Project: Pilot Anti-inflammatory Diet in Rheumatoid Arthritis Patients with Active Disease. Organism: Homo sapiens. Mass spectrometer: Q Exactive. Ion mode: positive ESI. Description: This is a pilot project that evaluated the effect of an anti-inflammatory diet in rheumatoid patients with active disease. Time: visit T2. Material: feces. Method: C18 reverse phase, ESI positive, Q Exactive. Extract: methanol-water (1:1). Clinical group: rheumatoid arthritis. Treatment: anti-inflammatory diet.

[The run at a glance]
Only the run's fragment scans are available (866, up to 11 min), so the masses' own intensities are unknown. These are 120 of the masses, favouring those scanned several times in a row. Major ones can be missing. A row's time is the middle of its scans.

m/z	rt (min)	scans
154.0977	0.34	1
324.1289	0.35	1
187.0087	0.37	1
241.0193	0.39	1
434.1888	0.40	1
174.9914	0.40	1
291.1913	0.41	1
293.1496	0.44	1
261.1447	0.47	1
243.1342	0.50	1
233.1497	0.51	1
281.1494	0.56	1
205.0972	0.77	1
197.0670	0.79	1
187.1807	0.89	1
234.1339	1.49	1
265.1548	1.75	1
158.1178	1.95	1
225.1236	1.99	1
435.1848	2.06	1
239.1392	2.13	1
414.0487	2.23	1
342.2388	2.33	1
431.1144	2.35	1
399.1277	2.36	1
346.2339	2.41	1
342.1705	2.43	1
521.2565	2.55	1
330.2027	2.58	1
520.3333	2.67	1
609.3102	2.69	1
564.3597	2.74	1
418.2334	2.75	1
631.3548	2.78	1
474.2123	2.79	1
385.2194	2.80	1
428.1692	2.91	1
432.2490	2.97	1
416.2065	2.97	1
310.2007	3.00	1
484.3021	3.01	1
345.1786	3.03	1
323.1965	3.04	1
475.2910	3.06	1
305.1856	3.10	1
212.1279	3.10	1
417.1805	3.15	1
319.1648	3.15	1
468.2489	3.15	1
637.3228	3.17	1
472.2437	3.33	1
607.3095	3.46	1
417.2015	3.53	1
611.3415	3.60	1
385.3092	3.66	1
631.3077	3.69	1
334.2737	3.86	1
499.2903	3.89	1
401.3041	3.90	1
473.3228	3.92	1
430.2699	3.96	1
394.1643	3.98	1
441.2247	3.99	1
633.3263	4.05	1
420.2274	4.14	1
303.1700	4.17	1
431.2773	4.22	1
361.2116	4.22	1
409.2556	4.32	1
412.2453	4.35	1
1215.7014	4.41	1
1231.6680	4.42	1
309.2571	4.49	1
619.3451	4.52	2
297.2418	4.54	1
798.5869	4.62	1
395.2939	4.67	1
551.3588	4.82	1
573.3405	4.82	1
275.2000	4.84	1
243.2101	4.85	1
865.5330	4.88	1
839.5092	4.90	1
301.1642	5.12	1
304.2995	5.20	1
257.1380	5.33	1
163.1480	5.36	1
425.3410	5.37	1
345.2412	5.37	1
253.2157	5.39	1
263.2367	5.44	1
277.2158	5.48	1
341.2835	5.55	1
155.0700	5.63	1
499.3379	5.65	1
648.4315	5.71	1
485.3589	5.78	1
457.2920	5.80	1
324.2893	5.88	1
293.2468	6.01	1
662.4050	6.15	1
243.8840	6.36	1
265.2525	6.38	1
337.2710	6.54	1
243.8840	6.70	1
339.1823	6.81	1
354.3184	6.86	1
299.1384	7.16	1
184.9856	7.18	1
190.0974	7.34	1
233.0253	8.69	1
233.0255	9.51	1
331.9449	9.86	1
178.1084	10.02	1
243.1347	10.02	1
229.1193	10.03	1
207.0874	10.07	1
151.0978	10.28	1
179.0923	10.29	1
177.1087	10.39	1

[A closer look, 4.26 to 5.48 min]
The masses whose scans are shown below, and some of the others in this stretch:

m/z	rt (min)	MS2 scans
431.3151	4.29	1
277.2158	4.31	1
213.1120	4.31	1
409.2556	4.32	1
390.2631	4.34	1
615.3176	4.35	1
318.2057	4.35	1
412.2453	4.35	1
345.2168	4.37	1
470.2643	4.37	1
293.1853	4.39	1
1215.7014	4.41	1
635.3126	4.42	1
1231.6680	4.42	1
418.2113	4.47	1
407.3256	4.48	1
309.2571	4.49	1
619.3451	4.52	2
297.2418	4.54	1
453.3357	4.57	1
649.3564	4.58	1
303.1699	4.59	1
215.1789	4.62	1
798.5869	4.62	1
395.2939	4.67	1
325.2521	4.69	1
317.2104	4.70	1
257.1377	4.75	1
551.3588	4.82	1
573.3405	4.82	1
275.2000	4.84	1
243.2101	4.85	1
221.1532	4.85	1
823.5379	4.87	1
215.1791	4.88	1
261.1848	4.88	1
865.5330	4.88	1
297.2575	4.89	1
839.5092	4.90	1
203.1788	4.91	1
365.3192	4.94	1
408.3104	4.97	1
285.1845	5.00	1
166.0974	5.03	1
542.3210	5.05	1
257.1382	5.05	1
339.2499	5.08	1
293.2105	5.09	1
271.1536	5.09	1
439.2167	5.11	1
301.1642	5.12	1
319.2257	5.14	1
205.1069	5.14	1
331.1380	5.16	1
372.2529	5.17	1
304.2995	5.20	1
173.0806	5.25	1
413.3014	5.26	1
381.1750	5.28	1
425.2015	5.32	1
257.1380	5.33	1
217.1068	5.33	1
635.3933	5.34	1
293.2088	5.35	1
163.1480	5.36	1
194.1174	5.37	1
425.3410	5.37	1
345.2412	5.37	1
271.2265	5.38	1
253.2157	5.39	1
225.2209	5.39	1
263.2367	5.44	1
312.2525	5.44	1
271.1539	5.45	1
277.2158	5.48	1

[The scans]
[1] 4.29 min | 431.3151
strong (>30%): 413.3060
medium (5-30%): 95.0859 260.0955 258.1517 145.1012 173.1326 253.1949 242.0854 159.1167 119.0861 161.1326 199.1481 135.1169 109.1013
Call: Likely CC(CCCC(CO)C(=O)O)C1CCC2C3C(O)CC4CC(O)CCC4(C)C3CC(O)C12C or a close isomer (C27H46O6, [M+H-2H2O]+). (p = 0.86). Likely class: Steroids and steroid derivatives.
Annotated peaks:
- 413.3060 = C27H41O3+ loss of H2O
- 253.1949 = C19H25+
- 199.1481 = C15H19+
- 173.1326 = C13H17+
- 161.1326 = C12H17+
- 159.1167 = C12H15+
- 145.1012 = C11H13+
- 135.1169 = C10H15+
- 119.0861 = C9H11+
- 109.1013 = C8H13+
- 95.0859 = C7H11+
Chance of each structure for C27H46O6 [M+H-2H2O]+:
- CC(CCCC(CO)C(=O)O)C1CCC2C3C(O)CC4CC(O)CCC4(C)C3CC(O)C12C 0.31
- CC(CCC(O)C(C)C(=O)O)C1CCC2C3C(O)CC4CC(O)CCC4(C)C3CC(O)C12C 0.07
- CC(CC(O)CC(C)C1CCC2C3C(O)CC4CC(O)CCC4(C)C3CC(O)C12C)C(=O)O 0.04
- something else 0.58

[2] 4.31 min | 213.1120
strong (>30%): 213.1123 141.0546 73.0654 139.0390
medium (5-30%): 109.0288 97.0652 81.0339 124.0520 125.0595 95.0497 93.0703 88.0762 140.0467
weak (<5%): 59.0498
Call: C11H17O4+; most likely C11H16O4 as [M+H]+. No structure assigned. (p = 0.84).
Annotated peaks:
- 213.1123 = C11H17O4+ (precursor)
- 141.0546 = C7H9O3+ loss of C4H8O
- 139.0390 = C7H7O3+ loss of C4H10O
- 125.0595 = C7H9O2+ loss of C4H8O2
- 124.0520 = C7H8O2+•
- 109.0288 = C6H5O2+
- 97.0652 = C6H9O+
- 95.0497 = C6H7O+
- 93.0703 = C7H9+
- 81.0339 = C5H5O+
- 73.0654 = C4H9O+
- 59.0498 = C3H7O+

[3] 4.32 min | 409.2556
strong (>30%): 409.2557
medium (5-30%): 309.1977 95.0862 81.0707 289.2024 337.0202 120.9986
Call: Ion formula probably C21H38NaO6+. Another ion of the same compound would help confirm this.

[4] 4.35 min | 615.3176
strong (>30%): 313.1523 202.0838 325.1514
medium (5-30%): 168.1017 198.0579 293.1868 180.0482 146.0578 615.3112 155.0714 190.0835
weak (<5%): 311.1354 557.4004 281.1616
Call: Tentatively Urobilinogen, CCC1=C(C)C(Cc2[nH]c(Cc3[nH]c(CC4NC(=O)C(C)=C4CC)c(C)c3CCC(=O)O)c(CCC(=O)O)c2C)NC1=O (C33H44N4O6, [M+Na]+). (p = 0.52). Likely class: Tetrapyrroles and derivatives.
Annotated peaks:
- 615.3112 = C33H44N4NaO6+ (precursor)
- 311.1354 = C13H19N4O5+
- 202.0838 = C10H13NNaO2+
- 168.1017 = C9H14NO2+
- 155.0714 = C8H11O3+
- 146.0578 = C7H9NNaO+
Chance of each structure for C33H44N4O6 [M+Na]+:
- Urobilinogen, CCC1=C(C)C(Cc2[nH]c(Cc3[nH]c(CC4NC(=O)C(C)=C4CC)c(C)c3CCC(=O)O)c(CCC(=O)O)c2C)NC1=O 0.52
- CCC1=C(C)C(Cc2[nH]c(Cc3[nH]c(CC4NC(=O)C(CC)=C4C)c(C)c3CCC(=O)O)c(CCC(=O)O)c2C)NC1=O 0.07
- something else 0.41

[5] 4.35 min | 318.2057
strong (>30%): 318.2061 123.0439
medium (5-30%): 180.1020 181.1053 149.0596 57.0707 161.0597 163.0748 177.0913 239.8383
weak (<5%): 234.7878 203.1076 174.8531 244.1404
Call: Ion formula probably C19H28NO3+. (p = 0.85).
Annotated peaks:
- 318.2061 = C19H28NO3+ (precursor)
- 203.1076 = C13H15O2+
- 180.1020 = C10H14NO2+
- 177.0913 = C11H13O2+
- 163.0748 = C10H11O2+
- 161.0597 = C10H9O2+
- 149.0596 = C9H9O2+
- 123.0439 = C7H7O2+
- 57.0707 = C4H9+

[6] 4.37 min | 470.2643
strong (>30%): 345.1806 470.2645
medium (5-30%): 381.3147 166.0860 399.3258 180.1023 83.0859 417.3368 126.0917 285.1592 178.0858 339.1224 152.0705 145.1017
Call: Low-mass fragments fit 145.1017 C11H13+, 126.0917 C7H12NO+, 83.0859 C6H11+. Candidate ion formulas, none certain: C26H36N3O5+, score 0.20. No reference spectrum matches.

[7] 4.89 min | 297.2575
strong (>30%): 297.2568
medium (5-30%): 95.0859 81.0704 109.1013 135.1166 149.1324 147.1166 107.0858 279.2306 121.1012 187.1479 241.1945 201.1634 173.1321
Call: Ion formula C22H33+; adduct and structure open. This scan alone may not settle the call. (p = 0.92).
Annotated peaks:
- 297.2568 = C22H33+ (precursor)
- 241.1945 = C18H25+ loss of C4H8
- 201.1634 = C15H21+ loss of C7H12
- 187.1479 = C14H19+
- 173.1321 = C13H17+
- 149.1324 = C11H17+
- 147.1166 = C11H15+
- 135.1166 = C10H15+
- 121.1012 = C9H13+
- 109.1013 = C8H13+
- 107.0858 = C8H11+
- 95.0859 = C7H11+
- 81.0704 = C6H9+

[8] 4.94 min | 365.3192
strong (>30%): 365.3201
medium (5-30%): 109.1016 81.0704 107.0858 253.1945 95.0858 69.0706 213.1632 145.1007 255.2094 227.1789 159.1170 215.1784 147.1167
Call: Ion formula probably C27H41+. (p = 0.89).
Annotated peaks:
- 365.3201 = C27H41+ (precursor)
- 253.1945 = C19H25+
- 227.1789 = C17H23+
- 213.1632 = C16H21+
- 159.1170 = C12H15+
- 147.1167 = C11H15+
- 145.1007 = C11H13+
- 109.1016 = C8H13+
- 107.0858 = C8H11+
- 95.0858 = C7H11+
- 81.0704 = C6H9+
- 69.0706 = C5H9+

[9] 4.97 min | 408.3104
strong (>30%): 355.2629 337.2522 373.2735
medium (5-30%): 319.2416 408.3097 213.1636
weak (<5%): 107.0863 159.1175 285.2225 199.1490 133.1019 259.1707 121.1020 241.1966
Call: C24H42NO4+; most likely C24H38O4 as [M+NH4]+. No structure assigned. (p = 0.93). Likely class: Steroids and steroid derivatives.
Annotated peaks:
- 408.3097 = C24H42NO4+ (precursor)
- 373.2735 = C24H37O3+ loss of H2O + NH3
- 355.2629 = C24H35O2+ loss of 2 H2O + NH3
- 337.2522 = C24H33O+
- 319.2416 = C24H31+
- 213.1636 = C16H21+
- 107.0863 = C8H11+
Chance of each structure for C24H38O4 [M+NH4]+:
- 12alpha-hydroxy-3-oxo-5beta-cholan-24-oate, CC(CCC(=O)O)C1CCC2C3CCC4CC(=O)CCC4(C)C3CC(O)C12C 0.28
- 7alpha-hydroxy-3-oxo-5beta-cholan-24-oate, CC(CCC(=O)O)C1CCC2C3C(O)CC4CC(=O)CCC4(C)C3CCC12C 0.21
- CC(CCC(=O)O)C1CCC2C3CC(=O)C4CC(O)CCC4(C)C3CCC12C 0.03
- something else 0.48

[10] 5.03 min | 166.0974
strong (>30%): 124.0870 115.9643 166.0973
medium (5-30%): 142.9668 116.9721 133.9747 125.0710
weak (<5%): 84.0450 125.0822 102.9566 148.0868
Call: C8H12N3O+; most likely C8H11N3O as [M+H]+. No structure assigned. This scan alone may not settle the call. (p = 0.82).
Annotated peaks:
- 166.0973 = C8H12N3O+ (precursor)
- 125.0710 = C6H9N2O+ loss of C2H3N
- 124.0870 = C6H10N3+ loss of C2H2O
- 84.0450 = C4H6NO+ loss of C4H6N2
Chance of each structure for C8H11N3O [M+H]+:
- N-(2,5-dimethylpyrimidin-4-yl)acetamide, CC(=O)Nc1nc(C)ncc1C (in silico) 0.07
- N-(4,6-dimethylpyrimidin-2-yl)acetamide, CC(=O)Nc1nc(C)cc(C)n1 0.04
- something else 0.89

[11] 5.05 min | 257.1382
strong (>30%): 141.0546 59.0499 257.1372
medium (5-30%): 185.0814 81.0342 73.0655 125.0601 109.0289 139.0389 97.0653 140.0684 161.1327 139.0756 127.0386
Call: Candidate ion formulas, none certain: C13H21O5+, score 0.89. Top candidate: [M+H]+ of C13H20O5. Assuming C13H21O5+: fragments: 185.0814 C9H13O4+, 161.1327 C12H17+, 141.0546 C7H9O3+, 139.0756 C8H11O2+, 139.0389 C7H7O3+, 127.0386 C6H7O3+, 125.0601 C7H9O2+, 109.0289 C6H5O2+, 97.0653 C6H9O+, 81.0342 C5H5O+, 73.0655 C4H9O+, 59.0499 C3H7O+. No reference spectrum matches.

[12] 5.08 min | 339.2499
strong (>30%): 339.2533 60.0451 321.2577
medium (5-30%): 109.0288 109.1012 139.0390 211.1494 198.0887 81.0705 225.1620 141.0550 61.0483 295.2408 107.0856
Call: Low-mass fragments fit 139.0390 C7H7O3+, 109.1012 C8H13+, 109.0288 C6H5O2+, 107.0856 C8H11+, 81.0705 C6H9+, 60.0451 C2H6NO+. No confident formula. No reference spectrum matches.

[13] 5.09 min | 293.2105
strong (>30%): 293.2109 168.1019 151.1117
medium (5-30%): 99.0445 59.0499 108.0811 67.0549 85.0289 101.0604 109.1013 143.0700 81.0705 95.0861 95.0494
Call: Ion formula C18H29O3+; adduct and structure open. (p = 1.00).
Annotated peaks:
- 293.2109 = C18H29O3+ (precursor)
- 151.1117 = C10H15O+
- 143.0700 = C7H11O3+
- 109.1013 = C8H13+
- 101.0604 = C5H9O2+
- 99.0445 = C5H7O2+
- 95.0861 = C7H11+
- 95.0494 = C6H7O+
- 85.0289 = C4H5O2+
- 81.0705 = C6H9+
- 67.0549 = C5H7+
- 59.0499 = C3H7O+

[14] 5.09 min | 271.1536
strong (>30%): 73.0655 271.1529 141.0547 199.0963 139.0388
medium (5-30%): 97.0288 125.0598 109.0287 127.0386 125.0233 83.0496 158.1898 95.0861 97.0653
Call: Ion formula probably C14H23O5+. The call may need more than this one scan. (p = 0.71).
Annotated peaks:
- 271.1529 = C14H23O5+ (precursor)
- 199.0963 = C10H15O4+ loss of C4H8O
- 141.0547 = C7H9O3+
- 139.0388 = C7H7O3+
- 127.0386 = C6H7O3+
- 125.0598 = C7H9O2+
- 125.0233 = C6H5O3+
- 109.0287 = C6H5O2+
- 97.0653 = C6H9O+
- 97.0288 = C5H5O2+
- 95.0861 = C7H11+
- 83.0496 = C5H7O+
- 73.0655 = C4H9O+

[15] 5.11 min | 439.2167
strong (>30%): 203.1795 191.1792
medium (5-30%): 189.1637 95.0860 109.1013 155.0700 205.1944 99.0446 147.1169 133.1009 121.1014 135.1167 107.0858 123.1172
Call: Candidate ion formulas, none certain: C19H35O11+, score 0.89. Top candidate: [M+H]+ of C19H34O11. Assuming C19H35O11+: fragments: 205.1944 C15H25+, 203.1795 C15H23+, 191.1792 C14H23+, 189.1637 C14H21+, 155.0700 C8H11O3+, 147.1169 C11H15+, 135.1167 C10H15+, 133.1009 C10H13+, 123.1172 C9H15+, 121.1014 C9H13+, 109.1013 C8H13+, 107.0858 C8H11+, 99.0446 C5H7O2+, 95.0860 C7H11+. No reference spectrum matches.

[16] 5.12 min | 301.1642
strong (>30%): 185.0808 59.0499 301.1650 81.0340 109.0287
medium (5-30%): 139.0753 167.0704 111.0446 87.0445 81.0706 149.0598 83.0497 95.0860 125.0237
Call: C15H25O6+; most likely C15H24O6 as [M+H]+. No structure assigned. (p = 0.79).
Annotated peaks:
- 301.1650 = C15H25O6+ (precursor)
- 185.0808 = C9H13O4+
- 167.0704 = C9H11O3+
- 149.0598 = C9H9O2+
- 139.0753 = C8H11O2+
- 125.0237 = C6H5O3+
- 111.0446 = C6H7O2+
- 109.0287 = C6H5O2+
- 95.0860 = C7H11+
- 87.0445 = C4H7O2+
- 83.0497 = C5H7O+
- 81.0706 = C6H9+
- 81.0340 = C5H5O+
- 59.0499 = C3H7O+
Chance of each structure for C15H24O6 [M+H]+:
- CC1(C)OC2C3OC(C)(C)OC3C3OC(C)(C)OC3C2O1 0.14
- C=CCOCC1OC2OC(C)(C)OC2C2OC(C)(C)OC12 0.04
- something else 0.82

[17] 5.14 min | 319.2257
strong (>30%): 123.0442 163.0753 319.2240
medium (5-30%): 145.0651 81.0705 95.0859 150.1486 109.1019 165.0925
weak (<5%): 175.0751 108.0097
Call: Ion formula probably C20H31O3+. (p = 0.65).
Annotated peaks:
- 319.2240 = C20H31O3+ (precursor)
- 175.0751 = C11H11O2+
- 163.0753 = C10H11O2+
- 145.0651 = C10H9O+
- 123.0442 = C7H7O2+
- 109.1019 = C8H13+
- 95.0859 = C7H11+
- 81.0705 = C6H9+

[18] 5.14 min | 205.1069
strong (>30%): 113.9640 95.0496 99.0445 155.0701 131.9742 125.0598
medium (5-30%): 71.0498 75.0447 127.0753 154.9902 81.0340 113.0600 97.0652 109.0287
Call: Ion formula C9H17O5+; adduct and structure open. (p = 0.99).
Annotated peaks:
- 155.0701 = C8H11O3+
- 127.0753 = C7H11O2+ loss of C2H6O3
- 125.0598 = C7H9O2+
- 113.0600 = C6H9O2+ loss of C3H8O3
- 109.0287 = C6H5O2+
- 99.0445 = C5H7O2+
- 97.0652 = C6H9O+
- 95.0496 = C6H7O+
- 81.0340 = C5H5O+
- 75.0447 = C3H7O2+
- 71.0498 = C4H7O+

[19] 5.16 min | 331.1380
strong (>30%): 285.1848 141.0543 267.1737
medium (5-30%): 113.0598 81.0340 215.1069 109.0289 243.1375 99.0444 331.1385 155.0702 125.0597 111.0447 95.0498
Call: Ion formula probably C15H23O8+. (p = 0.59).
Annotated peaks:
- 331.1385 = C15H23O8+ (precursor)
- 215.1069 = C14H15O2+
- 155.0702 = C8H11O3+
- 141.0543 = C7H9O3+
- 125.0597 = C7H9O2+
- 113.0598 = C6H9O2+
- 111.0447 = C6H7O2+
- 109.0289 = C6H5O2+
- 99.0444 = C5H7O2+
- 95.0498 = C6H7O+
- 81.0340 = C5H5O+

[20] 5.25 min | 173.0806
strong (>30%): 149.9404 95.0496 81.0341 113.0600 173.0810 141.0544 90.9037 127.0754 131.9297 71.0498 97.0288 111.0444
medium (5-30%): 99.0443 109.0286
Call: Ion formula C8H13O4+; adduct and structure open. (p = 1.00).
Annotated peaks:
- 173.0810 = C8H13O4+ (precursor)
- 141.0544 = C7H9O3+ loss of CH4O
- 127.0754 = C7H11O2+ loss of CH2O2
- 113.0600 = C6H9O2+ loss of C2H4O2
- 111.0444 = C6H7O2+ loss of C2H6O2
- 109.0286 = C6H5O2+
- 99.0443 = C5H7O2+ loss of C3H6O2
- 97.0288 = C5H5O2+ loss of C3H8O2
- 95.0496 = C6H7O+ loss of C2H6O3
- 81.0341 = C5H5O+ loss of C3H8O3
- 71.0498 = C4H7O+

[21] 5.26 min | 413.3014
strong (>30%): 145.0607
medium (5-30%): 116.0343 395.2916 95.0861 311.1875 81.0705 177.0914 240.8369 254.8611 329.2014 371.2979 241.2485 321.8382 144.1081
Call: Candidate ion formulas, none certain: C22H41N2O5+, score 0.63. Top candidate: [M+H]+ of C22H40N2O5. Assuming C22H41N2O5+: peaks explained: 395.2916 C22H39N2O4+, 177.0914 C11H13O2+, 145.0607 C5H9N2O3+, 116.0343 C4H6NO3+, 95.0861 C7H11+, 81.0705 C6H9+. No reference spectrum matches.

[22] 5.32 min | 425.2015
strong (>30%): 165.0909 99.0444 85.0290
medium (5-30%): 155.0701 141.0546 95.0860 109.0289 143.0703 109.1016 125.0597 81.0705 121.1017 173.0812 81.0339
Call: Candidate ion formulas, none certain: C18H33O11+, score 0.89. Top candidate: [M+H]+ of C18H32O11. Assuming C18H33O11+: fragment formulas: 173.0812 C8H13O4+, 165.0909 C10H13O2+, 155.0701 C8H11O3+, 143.0703 C7H11O3+, 141.0546 C7H9O3+, 125.0597 C7H9O2+, 121.1017 C9H13+, 109.1016 C8H13+, 109.0289 C6H5O2+, 99.0444 C5H7O2+, 95.0860 C7H11+, 85.0290 C4H5O2+, 81.0705 C6H9+, 81.0339 C5H5O+. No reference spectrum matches.

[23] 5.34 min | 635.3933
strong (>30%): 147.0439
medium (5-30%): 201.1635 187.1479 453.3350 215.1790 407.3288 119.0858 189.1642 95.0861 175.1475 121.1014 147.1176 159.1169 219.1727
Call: C39H55O7+; most likely C39H54O7 as [M+H]+. No structure assigned. (p = 0.95).
Annotated peaks:
- 453.3350 = C30H45O3+
- 215.1790 = C16H23+
- 201.1635 = C15H21+
- 189.1642 = C14H21+
- 187.1479 = C14H19+
- 175.1475 = C13H19+
- 159.1169 = C12H15+
- 147.1176 = C11H15+
- 147.0439 = C9H7O2+
- 121.1014 = C9H13+
- 119.0858 = C9H11+
- 95.0861 = C7H11+
Chance of each structure for C39H54O7 [M+H]+:
- 3-O-trans-p-coumaroyltormentic acid, CC1CCC2(C(=O)O)CCC3(C)C(=CCC4C5(C)CC(O)C(OC(=O)C=Cc6ccc(O)cc6)C(C)(C)C5CCC43C)C2C1(C)O 0.17
- 3-O-Coumaroylarjunolic acid, CC1(C)CCC2(C(=O)O)CCC3(C)C(=CCC4C5(C)CC(O)C(OC(=O)C=Cc6ccc(O)cc6)C(C)(CO)C5CCC43C)C2C1 0.04
- CC1(C)CCC2(C(=O)O)CCC3(C)C(=CCC4C5(C)CC(O)C(O)C(C)(COC(=O)C=Cc6ccc(O)cc6)C5CCC43C)C2C1 0.04
- 3-O-Coumaroylasiatic acid, CC1CCC2(C(=O)O)CCC3(C)C(=CCC4C5(C)CC(O)C(OC(=O)C=Cc6ccc(O)cc6)C(C)(CO)C5CCC43C)C2C1C 0.03
- something else 0.72

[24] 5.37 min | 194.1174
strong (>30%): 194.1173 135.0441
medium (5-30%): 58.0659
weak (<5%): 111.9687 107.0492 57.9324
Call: Tentatively (4-carboxyphenyl)methyl-trimethylazanium, C[N+](C)(C)Cc1ccc(C(=O)O)cc1 (C11H16NO2, [M]+). (p = 0.58).
Annotated peaks:
- 194.1173 = C11H16NO2+ (precursor)
- 135.0441 = C8H7O2+ loss of C3H9N
- 107.0492 = C7H7O+ loss of C4H9NO
- 58.0659 = C3H8N+
Chance of each structure for C11H16NO2 [M]+:
- (4-carboxyphenyl)methyl-trimethylazanium, C[N+](C)(C)Cc1ccc(C(=O)O)cc1 0.58
- (3-carboxyphenyl)methyl-trimethylazanium, C[N+](C)(C)Cc1cccc(C(=O)O)c1 0.06
- something else 0.36

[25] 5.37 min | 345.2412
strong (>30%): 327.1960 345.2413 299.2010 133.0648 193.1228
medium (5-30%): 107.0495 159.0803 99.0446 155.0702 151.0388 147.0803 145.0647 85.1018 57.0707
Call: Ion formula probably C22H33O3+. This scan alone may not settle the call. (p = 0.54).
Annotated peaks:
- 345.2413 = C22H33O3+ (precursor)
- 299.2010 = C20H27O2+ loss of C2H6O
- 193.1228 = C12H17O2+
- 159.0803 = C11H11O+
- 155.0702 = C8H11O3+
- 151.0388 = C8H7O3+
- 147.0803 = C10H11O+
- 145.0647 = C10H9O+
- 133.0648 = C9H9O+
- 107.0495 = C7H7O+
- 99.0446 = C5H7O2+
- 85.1018 = C6H13+
- 57.0707 = C4H9+

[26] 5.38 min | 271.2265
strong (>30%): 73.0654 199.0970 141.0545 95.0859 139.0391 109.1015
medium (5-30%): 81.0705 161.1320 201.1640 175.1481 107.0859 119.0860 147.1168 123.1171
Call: Ion formula C16H31O3+; adduct and structure open. This scan alone may not settle the call. (p = 0.95).
Annotated peaks:
- 201.1640 = C15H21+
- 175.1481 = C13H19+
- 147.1168 = C11H15+
- 123.1171 = C9H15+
- 119.0860 = C9H11+
- 109.1015 = C8H13+
- 107.0859 = C8H11+
- 95.0859 = C7H11+
- 81.0705 = C6H9+
- 73.0654 = C4H9O+

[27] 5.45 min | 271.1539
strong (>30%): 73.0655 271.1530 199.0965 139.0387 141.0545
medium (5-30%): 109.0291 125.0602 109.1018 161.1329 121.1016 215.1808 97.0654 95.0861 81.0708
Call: Ion formula probably C14H23O5+. (p = 0.53).
Annotated peaks:
- 271.1530 = C14H23O5+ (precursor)
- 199.0965 = C10H15O4+ loss of C4H8O
- 161.1329 = C12H17+
- 141.0545 = C7H9O3+
- 139.0387 = C7H7O3+
- 125.0602 = C7H9O2+
- 121.1016 = C9H13+
- 109.1018 = C8H13+
- 109.0291 = C6H5O2+
- 97.0654 = C6H9O+
- 95.0861 = C7H11+
- 81.0708 = C6H9+
- 73.0655 = C4H9O+

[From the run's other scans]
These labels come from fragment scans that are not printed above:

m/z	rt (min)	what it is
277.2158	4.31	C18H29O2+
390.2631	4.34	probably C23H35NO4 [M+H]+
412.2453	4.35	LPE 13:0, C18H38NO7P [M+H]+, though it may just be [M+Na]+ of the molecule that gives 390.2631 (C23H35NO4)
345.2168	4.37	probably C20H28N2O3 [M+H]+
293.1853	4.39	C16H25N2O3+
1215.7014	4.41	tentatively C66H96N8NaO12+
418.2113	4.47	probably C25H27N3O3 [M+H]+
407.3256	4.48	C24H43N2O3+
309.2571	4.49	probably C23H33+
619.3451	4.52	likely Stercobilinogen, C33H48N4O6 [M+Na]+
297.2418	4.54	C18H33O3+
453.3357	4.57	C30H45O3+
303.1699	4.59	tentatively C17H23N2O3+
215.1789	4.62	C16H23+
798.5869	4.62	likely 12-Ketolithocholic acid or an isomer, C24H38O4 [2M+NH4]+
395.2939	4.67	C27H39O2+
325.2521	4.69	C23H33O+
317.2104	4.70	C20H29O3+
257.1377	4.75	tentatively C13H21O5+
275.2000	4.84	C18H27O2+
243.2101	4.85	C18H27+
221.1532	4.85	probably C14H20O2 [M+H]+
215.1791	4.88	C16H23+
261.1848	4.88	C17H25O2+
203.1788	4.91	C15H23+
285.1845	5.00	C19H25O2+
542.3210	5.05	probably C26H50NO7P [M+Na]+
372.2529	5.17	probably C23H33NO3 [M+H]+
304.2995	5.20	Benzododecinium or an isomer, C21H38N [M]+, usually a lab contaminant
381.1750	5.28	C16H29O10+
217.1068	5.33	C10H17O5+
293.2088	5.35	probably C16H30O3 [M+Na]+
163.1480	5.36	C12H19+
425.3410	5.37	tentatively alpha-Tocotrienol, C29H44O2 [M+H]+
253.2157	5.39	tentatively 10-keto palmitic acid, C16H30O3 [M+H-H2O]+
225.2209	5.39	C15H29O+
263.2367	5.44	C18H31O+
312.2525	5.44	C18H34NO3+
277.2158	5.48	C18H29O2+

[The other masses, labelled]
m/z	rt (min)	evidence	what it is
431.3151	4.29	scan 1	likely CC(CCCC(CO)C(=O)O)C1CCC2C3C(O)CC4CC(O)CCC4(C)C3CC(O)C12C or an isomer, C27H46O6 [M+H-2H2O]+
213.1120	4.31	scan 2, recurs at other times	probably C11H16O4 [M+H]+ (perhaps background, or a peak's tail)
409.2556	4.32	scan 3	tentatively C21H38NaO6+
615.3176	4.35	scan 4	tentatively Urobilinogen, C33H44N4O6 [M+Na]+
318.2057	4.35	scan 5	tentatively C19H28NO3+
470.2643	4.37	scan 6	unknown
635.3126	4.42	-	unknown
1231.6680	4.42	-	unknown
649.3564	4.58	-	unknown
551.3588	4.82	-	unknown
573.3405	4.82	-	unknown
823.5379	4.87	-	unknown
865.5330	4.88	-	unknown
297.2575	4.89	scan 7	probably C22H33+
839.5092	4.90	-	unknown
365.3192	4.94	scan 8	tentatively C27H41+
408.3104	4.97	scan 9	probably C24H38O4 [M+NH4]+
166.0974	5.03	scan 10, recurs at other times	probably C8H11N3O [M+H]+ (perhaps background, or a peak's tail)
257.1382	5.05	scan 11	unknown
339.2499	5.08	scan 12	unknown
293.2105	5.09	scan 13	C18H29O3+
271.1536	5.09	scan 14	tentatively C14H23O5+
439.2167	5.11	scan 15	unknown
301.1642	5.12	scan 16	probably C15H24O6 [M+H]+
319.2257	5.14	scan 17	tentatively C20H31O3+
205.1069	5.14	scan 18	C9H17O5+
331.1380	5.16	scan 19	tentatively C15H23O8+
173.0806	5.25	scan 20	C8H13O4+
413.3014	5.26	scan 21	unknown
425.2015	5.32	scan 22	unknown
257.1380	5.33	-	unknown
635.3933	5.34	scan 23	probably C39H54O7 [M+H]+
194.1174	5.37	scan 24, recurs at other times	tentatively (4-carboxyphenyl)methyl-trimethylazanium, C11H16NO2 [M]+, usually a lab contaminant (perhaps background, or a peak's tail)
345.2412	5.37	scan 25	tentatively C22H33O3+
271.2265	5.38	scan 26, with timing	probably [M+H]+ of the molecule that gives 253.2157 (tentatively 10-keto palmitic acid)
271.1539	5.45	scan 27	tentatively C14H23O5+

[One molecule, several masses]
- At 5.39 min, 2 masses probably come from one molecule, tentatively 10-keto palmitic acid (C16H30O3): 253.2157 [M+H-H2O]+ and 271.2265 [M+H]+.